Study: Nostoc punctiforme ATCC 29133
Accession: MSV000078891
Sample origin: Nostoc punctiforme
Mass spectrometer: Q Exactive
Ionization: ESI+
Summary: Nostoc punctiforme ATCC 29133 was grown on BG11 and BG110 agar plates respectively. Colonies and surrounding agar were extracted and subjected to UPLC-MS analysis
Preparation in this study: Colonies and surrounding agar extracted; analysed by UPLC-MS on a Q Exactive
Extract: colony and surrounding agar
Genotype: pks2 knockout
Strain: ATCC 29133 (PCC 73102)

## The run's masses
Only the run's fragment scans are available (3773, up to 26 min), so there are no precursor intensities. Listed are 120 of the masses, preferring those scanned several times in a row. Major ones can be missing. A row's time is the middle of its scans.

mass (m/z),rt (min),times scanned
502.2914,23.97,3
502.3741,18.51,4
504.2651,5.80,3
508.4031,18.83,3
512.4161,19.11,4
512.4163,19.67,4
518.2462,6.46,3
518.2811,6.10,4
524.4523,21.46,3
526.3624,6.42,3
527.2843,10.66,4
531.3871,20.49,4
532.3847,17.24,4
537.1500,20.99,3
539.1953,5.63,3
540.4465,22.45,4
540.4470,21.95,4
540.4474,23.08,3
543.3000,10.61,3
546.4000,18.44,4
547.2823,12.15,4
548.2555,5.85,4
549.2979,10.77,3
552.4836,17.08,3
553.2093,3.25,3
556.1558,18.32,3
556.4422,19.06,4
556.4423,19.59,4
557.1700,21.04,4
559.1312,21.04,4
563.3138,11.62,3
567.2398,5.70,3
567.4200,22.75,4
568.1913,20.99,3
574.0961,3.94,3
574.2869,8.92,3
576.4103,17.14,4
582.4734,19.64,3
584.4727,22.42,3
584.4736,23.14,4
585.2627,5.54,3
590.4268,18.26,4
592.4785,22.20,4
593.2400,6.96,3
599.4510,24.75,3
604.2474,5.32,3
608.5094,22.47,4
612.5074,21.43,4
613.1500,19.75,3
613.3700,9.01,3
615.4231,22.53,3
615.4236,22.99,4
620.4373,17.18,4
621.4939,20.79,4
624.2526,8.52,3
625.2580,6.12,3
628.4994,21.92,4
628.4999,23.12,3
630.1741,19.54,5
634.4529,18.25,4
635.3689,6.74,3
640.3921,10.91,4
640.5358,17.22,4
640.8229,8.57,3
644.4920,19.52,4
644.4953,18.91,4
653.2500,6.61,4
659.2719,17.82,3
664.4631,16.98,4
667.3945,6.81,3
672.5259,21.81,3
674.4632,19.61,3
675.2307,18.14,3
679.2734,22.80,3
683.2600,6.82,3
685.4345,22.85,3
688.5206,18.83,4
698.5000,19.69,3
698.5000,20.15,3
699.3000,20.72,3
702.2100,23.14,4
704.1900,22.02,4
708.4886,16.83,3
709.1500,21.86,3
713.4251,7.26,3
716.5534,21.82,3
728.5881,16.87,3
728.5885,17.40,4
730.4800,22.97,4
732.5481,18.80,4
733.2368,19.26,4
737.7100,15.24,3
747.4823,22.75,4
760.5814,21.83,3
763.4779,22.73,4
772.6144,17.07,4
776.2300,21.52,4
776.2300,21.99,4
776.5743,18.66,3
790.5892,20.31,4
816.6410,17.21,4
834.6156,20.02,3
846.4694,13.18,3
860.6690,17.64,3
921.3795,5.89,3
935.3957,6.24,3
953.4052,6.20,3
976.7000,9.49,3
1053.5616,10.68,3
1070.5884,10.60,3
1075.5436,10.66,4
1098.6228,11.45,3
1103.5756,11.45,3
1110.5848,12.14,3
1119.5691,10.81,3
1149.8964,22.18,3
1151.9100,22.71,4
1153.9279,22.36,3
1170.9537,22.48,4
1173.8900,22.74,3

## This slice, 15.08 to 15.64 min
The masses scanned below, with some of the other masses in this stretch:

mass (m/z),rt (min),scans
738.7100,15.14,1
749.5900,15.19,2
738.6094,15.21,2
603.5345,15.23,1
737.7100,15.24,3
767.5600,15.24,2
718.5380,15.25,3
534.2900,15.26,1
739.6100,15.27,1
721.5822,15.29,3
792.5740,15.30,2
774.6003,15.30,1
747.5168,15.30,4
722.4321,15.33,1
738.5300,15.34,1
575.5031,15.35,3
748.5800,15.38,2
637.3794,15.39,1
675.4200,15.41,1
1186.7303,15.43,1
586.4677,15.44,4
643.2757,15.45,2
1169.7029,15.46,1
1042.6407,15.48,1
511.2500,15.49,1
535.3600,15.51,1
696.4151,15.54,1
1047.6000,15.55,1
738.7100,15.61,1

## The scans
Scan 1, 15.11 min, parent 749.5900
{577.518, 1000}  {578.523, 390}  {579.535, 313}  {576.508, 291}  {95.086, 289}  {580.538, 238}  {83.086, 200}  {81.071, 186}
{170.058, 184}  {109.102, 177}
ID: Candidate ion formulas, none certain: C40H81N2O10+, score 0.18. Low-mass fragments fit 109.102 C8H13+, 95.086 C7H11+, 83.086 C6H11+, 81.071 C6H9+.

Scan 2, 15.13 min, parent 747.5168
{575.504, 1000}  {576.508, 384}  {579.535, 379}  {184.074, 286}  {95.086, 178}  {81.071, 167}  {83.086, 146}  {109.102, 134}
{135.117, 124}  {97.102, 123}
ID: Ion C40H76O10P+, likely [M+H]+ of C40H75O10P; structure open.
Peaks: 579.535: C37H71O4+ (loss of C3H5O6P); 575.504: C37H67O4+ (loss of C3H9O6P); 135.117: C10H15+; 109.102: C8H13+; 97.102: C7H13+; 95.086: C7H11+; 83.086: C6H11+; 81.071: C6H9+

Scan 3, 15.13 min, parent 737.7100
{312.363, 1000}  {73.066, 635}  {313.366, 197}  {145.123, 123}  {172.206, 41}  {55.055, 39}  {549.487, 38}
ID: Candidate ion formulas, none certain: C46H93N2O4+, score 0.47. Low-mass fragments fit 73.066 C4H9O+.

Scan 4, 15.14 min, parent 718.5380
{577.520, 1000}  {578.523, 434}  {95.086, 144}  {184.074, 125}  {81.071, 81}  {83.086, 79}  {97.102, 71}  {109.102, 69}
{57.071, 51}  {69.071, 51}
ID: Composition C39H77NO8P+; not identified further. Likely class: Glycerophospholipids.
Peaks: 577.520: C37H69O4+ (loss of C2H8NO4P); 184.074: C5H15NO4P+; 109.102: C8H13+; 97.102: C7H13+; 95.086: C7H11+; 83.086: C6H11+; 81.071: C6H9+; 69.071: C5H9+; 57.071: C4H9+

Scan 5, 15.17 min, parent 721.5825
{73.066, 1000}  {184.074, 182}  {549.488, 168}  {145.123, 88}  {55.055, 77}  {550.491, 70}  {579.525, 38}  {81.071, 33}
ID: Low-mass fragments fit 73.066 C4H9O+, 55.055 C4H7+.

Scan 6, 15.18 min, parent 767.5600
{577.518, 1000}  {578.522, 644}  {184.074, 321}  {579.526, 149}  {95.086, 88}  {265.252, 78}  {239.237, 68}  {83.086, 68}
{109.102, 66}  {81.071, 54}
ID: Low-mass fragments fit 109.102 C8H13+, 95.086 C7H11+, 83.086 C6H11+, 81.071 C6H9+.

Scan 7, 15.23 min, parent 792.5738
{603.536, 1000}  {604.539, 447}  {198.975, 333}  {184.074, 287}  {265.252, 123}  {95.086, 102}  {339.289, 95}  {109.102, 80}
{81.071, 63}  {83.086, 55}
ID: Tentative composition C42H83NO10P+.
Peaks: 603.536: C39H71O4+; 339.289: C21H39O3+; 265.252: C18H33O+; 184.074: C5H15NO4P+; 109.102: C8H13+; 95.086: C7H11+; 83.086: C6H11+; 81.071: C6H9+

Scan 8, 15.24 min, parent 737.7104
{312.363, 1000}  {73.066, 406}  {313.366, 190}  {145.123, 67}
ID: Candidate ion formulas, none certain: C46H93N2O4+, score 0.53. If C46H93N2O4+: fragments: 312.363 C21H46N+, 145.123 C8H17O2+, 73.066 C4H9O+.

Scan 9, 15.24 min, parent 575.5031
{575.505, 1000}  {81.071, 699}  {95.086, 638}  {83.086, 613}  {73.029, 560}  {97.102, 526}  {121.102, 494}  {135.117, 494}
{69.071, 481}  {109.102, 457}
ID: Tentative composition C37H67O4+. Likely class: Glycerolipids.
Peaks: 575.505: precursor; 135.117: C10H15+; 121.102: C9H13+; 109.102: C8H13+; 97.102: C7H13+; 95.086: C7H11+; 83.086: C6H11+; 81.071: C6H9+; 73.029: C3H5O2+; 69.071: C5H9+

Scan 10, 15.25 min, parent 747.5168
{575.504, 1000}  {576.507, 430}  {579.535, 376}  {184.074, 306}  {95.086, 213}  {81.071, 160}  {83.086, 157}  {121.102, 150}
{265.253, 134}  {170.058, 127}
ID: Candidate ion formulas, none certain: C40H76O10P+, score 0.33. Low-mass fragments fit 121.102 C9H13+, 95.086 C7H11+, 83.086 C6H11+, 81.071 C6H9+.

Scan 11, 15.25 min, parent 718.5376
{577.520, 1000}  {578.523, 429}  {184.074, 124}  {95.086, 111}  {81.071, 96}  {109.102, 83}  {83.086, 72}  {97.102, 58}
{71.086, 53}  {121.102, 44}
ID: Composition C39H77NO8P+; not identified further. Likely class: Glycerophospholipids.
Peaks: 577.520: C37H69O4+ (loss of C2H8NO4P); 184.074: C5H15NO4P+; 121.102: C9H13+; 109.102: C8H13+; 97.102: C7H13+; 95.086: C7H11+; 83.086: C6H11+; 81.071: C6H9+; 71.086: C5H11+

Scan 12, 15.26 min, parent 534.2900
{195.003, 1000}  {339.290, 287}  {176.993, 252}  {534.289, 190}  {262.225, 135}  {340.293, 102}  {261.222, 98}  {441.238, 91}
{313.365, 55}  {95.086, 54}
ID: Low-mass fragments fit 95.086 C7H11+.

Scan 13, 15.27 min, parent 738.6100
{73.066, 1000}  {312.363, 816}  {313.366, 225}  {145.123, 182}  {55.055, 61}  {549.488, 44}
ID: Low-mass fragments fit 73.066 C4H9O+, 55.055 C4H7+.

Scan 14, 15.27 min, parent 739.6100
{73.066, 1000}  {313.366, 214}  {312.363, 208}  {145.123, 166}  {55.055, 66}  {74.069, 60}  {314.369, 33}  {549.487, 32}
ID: Candidate ion formulas, none certain: C43H84N2O5P+, score 0.14. Low-mass fragments fit 73.066 C4H9O+, 55.055 C4H7+.

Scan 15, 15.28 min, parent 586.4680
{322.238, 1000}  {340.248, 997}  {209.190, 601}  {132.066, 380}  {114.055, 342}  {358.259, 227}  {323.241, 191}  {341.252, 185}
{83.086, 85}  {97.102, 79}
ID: Ion C33H64NO7+, likely [M+H]+ of C33H63NO7; structure open.
Peaks: 358.259: C19H36NO5+; 340.248: C19H34NO4+; 322.238: C19H32NO3+; 209.190: C14H25O+; 132.066: C5H10NO3+; 114.055: C5H8NO2+; 97.102: C7H13+; 83.086: C6H11+

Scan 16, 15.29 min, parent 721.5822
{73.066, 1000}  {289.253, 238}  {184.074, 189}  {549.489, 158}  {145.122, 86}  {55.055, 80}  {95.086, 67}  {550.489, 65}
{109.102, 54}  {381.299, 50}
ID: Candidate ion formulas, none certain: C39H82N2O7P+, score 0.09. Low-mass fragments fit 109.102 C8H13+, 95.086 C7H11+, 73.066 C4H9O+, 55.055 C4H7+.

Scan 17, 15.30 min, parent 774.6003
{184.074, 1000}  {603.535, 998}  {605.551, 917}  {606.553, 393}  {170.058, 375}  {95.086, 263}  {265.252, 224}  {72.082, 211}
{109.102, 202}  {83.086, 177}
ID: Fragments are those of a phosphatidylcholine. Mass fits PC 35:1, C43H84NO8P, as [M+H]+.
Peaks: 605.551: C39H73O4+ (loss of C4H12NO4P); 603.535: C39H71O4+; 184.074: C5H15NO4P+; 170.058: C4H13NO4P+; 109.102: C8H13+; 95.086: C7H11+; 83.086: C6H11+; 72.082: C4H10N+

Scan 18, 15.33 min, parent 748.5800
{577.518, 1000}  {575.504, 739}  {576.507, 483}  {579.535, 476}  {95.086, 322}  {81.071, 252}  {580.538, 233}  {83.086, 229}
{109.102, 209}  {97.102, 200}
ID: Low-mass fragments fit 109.102 C8H13+, 97.102 C7H13+, 95.086 C7H11+, 83.086 C6H11+, 81.071 C6H9+.

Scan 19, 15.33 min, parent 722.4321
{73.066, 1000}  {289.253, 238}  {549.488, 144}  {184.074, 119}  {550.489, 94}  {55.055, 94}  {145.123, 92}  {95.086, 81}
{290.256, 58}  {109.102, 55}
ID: Low-mass fragments fit 109.102 C8H13+, 95.086 C7H11+, 73.066 C4H9O+, 55.055 C4H7+.

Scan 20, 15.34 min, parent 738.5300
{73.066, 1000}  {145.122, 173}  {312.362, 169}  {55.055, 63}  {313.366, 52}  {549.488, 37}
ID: Tentative composition C38H77NO10P+.
Peaks: 312.362: C21H46N+; 145.122: C8H17O2+; 73.066: C4H9O+; 55.055: C4H7+

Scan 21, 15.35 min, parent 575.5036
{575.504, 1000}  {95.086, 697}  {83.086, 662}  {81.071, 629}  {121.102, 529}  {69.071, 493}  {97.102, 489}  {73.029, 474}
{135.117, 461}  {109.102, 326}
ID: Composition C37H67O4+; not identified further. Likely class: Glycerolipids.
Peaks: 575.504: precursor; 135.117: C10H15+; 121.102: C9H13+; 109.102: C8H13+; 97.102: C7H13+; 95.086: C7H11+; 83.086: C6H11+; 81.071: C6H9+; 73.029: C3H5O2+; 69.071: C5H9+

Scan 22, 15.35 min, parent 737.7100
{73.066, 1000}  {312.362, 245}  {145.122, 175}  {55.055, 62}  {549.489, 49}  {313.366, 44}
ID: Candidate ion formulas, none certain: C46H93N2O4+, score 0.43. Low-mass fragments fit 73.066 C4H9O+, 55.055 C4H7+.

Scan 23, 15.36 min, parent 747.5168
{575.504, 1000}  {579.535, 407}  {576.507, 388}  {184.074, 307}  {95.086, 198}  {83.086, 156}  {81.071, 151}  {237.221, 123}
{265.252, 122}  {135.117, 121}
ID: Candidate ion formulas, none certain: C40H76O10P+, score 0.36. Low-mass fragments fit 135.117 C10H15+, 95.086 C7H11+, 83.086 C6H11+, 81.071 C6H9+.

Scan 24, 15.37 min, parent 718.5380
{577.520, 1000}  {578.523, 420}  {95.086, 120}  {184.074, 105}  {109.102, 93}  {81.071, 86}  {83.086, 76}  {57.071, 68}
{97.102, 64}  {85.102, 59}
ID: Composition C39H77NO8P+; not identified further. Likely class: Glycerophospholipids.
Peaks: 577.520: C37H69O4+ (loss of C2H8NO4P); 184.074: C5H15NO4P+; 109.102: C8H13+; 97.102: C7H13+; 95.086: C7H11+; 85.102: C6H13+; 83.086: C6H11+; 81.071: C6H9+; 57.071: C4H9+

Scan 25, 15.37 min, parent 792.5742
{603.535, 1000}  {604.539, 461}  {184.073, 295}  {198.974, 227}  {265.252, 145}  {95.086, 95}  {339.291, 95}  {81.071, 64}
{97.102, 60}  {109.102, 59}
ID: Tentative composition C42H83NO10P+.
Peaks: 603.535: C39H71O4+; 339.291: C21H39O3+; 265.252: C18H33O+; 184.073: C5H15NO4P+; 109.102: C8H13+; 97.102: C7H13+; 95.086: C7H11+; 81.071: C6H9+

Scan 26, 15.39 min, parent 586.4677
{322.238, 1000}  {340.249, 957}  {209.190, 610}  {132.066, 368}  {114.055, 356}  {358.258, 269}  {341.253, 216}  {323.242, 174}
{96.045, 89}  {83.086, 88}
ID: Ion C33H64NO7+, likely [M+H]+ of C33H63NO7; structure open.
Peaks: 358.258: C19H36NO5+; 340.249: C19H34NO4+; 322.238: C19H32NO3+; 209.190: C14H25O+; 132.066: C5H10NO3+; 114.055: C5H8NO2+; 96.045: C5H6NO+; 83.086: C6H11+

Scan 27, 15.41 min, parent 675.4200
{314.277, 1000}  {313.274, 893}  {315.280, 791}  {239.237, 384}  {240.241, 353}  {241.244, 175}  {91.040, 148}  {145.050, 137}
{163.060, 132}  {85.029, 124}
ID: Low-mass fragments fit 91.040 C3H7O3+, 85.029 C4H5O2+.

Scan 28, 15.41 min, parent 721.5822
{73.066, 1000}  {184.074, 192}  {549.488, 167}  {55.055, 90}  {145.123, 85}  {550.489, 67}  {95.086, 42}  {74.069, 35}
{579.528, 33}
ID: Low-mass fragments fit 73.066 C4H9O+, 55.055 C4H7+.

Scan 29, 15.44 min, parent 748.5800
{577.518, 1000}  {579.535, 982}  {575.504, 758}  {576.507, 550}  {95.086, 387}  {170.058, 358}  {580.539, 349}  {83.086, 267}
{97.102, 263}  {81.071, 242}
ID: Low-mass fragments fit 97.102 C7H13+, 95.086 C7H11+, 83.086 C6H11+, 81.071 C6H9+.

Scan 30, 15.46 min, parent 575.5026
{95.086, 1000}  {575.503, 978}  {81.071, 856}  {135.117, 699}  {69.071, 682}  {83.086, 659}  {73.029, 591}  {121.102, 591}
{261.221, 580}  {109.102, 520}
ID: Tentative composition C37H67O4+. Likely class: Glycerolipids.
Peaks: 575.503: precursor; 261.221: C18H29O+; 135.117: C10H15+; 121.102: C9H13+; 109.102: C8H13+; 95.086: C7H11+; 83.086: C6H11+; 81.071: C6H9+; 73.029: C3H5O2+; 69.071: C5H9+

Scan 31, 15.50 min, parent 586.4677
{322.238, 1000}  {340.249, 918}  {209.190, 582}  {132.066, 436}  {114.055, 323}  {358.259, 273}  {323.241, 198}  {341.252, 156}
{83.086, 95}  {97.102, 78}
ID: Ion C33H64NO7+, likely [M+H]+ of C33H63NO7; structure open.
Peaks: 358.259: C19H36NO5+; 340.249: C19H34NO4+; 322.238: C19H32NO3+; 209.190: C14H25O+; 132.066: C5H10NO3+; 114.055: C5H8NO2+; 97.102: C7H13+; 83.086: C6H11+

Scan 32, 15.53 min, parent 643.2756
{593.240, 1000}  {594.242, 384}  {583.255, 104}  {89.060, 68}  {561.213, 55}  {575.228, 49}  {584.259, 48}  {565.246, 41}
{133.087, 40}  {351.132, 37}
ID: Losses from the precursor: C2H4O2 to 583.255. Low-mass fragments fit 89.060 C4H9O2+.

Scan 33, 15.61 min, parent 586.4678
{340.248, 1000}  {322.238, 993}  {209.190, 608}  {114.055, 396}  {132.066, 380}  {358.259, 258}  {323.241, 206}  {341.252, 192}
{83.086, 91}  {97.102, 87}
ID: Ion C33H64NO7+, likely [M+H]+ of C33H63NO7; structure open.
Peaks: 358.259: C19H36NO5+; 340.248: C19H34NO4+; 322.238: C19H32NO3+; 209.190: C14H25O+; 132.066: C5H10NO3+; 114.055: C5H8NO2+; 97.102: C7H13+; 83.086: C6H11+

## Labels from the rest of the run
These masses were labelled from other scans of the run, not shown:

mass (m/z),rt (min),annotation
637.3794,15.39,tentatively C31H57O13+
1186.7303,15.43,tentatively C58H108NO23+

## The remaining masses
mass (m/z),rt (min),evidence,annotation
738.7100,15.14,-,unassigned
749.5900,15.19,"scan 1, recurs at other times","unassigned (perhaps background, or a peak's tail)"
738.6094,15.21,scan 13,unassigned
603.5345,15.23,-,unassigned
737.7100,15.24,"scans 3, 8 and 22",unassigned
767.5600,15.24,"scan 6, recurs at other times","unassigned (perhaps background, or a peak's tail)"
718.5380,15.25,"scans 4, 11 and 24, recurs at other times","C39H77NO8P+ (perhaps background, or a peak's tail)"
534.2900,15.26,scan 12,unassigned
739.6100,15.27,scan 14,unassigned
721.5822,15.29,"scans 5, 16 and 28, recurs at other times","unassigned (perhaps background, or a peak's tail)"
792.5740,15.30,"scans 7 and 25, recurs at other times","tentatively C42H83NO10P+ (perhaps background, or a peak's tail)"
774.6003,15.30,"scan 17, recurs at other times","PC 35:1, C43H84NO8P [M+H]+ (perhaps background, or a peak's tail)"
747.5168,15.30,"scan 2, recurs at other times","probably C40H75O10P [M+H]+ (perhaps background, or a peak's tail)"
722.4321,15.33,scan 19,unassigned
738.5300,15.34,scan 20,tentatively C38H77NO10P+
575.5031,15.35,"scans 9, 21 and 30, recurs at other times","tentatively C37H67O4+ (perhaps background, or a peak's tail)"
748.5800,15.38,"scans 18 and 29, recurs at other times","unassigned (perhaps background, or a peak's tail)"
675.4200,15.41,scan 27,unassigned
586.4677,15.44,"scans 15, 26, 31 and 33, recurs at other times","probably C33H63NO7 [M+H]+ (perhaps background, or a peak's tail)"
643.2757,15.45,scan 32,unassigned
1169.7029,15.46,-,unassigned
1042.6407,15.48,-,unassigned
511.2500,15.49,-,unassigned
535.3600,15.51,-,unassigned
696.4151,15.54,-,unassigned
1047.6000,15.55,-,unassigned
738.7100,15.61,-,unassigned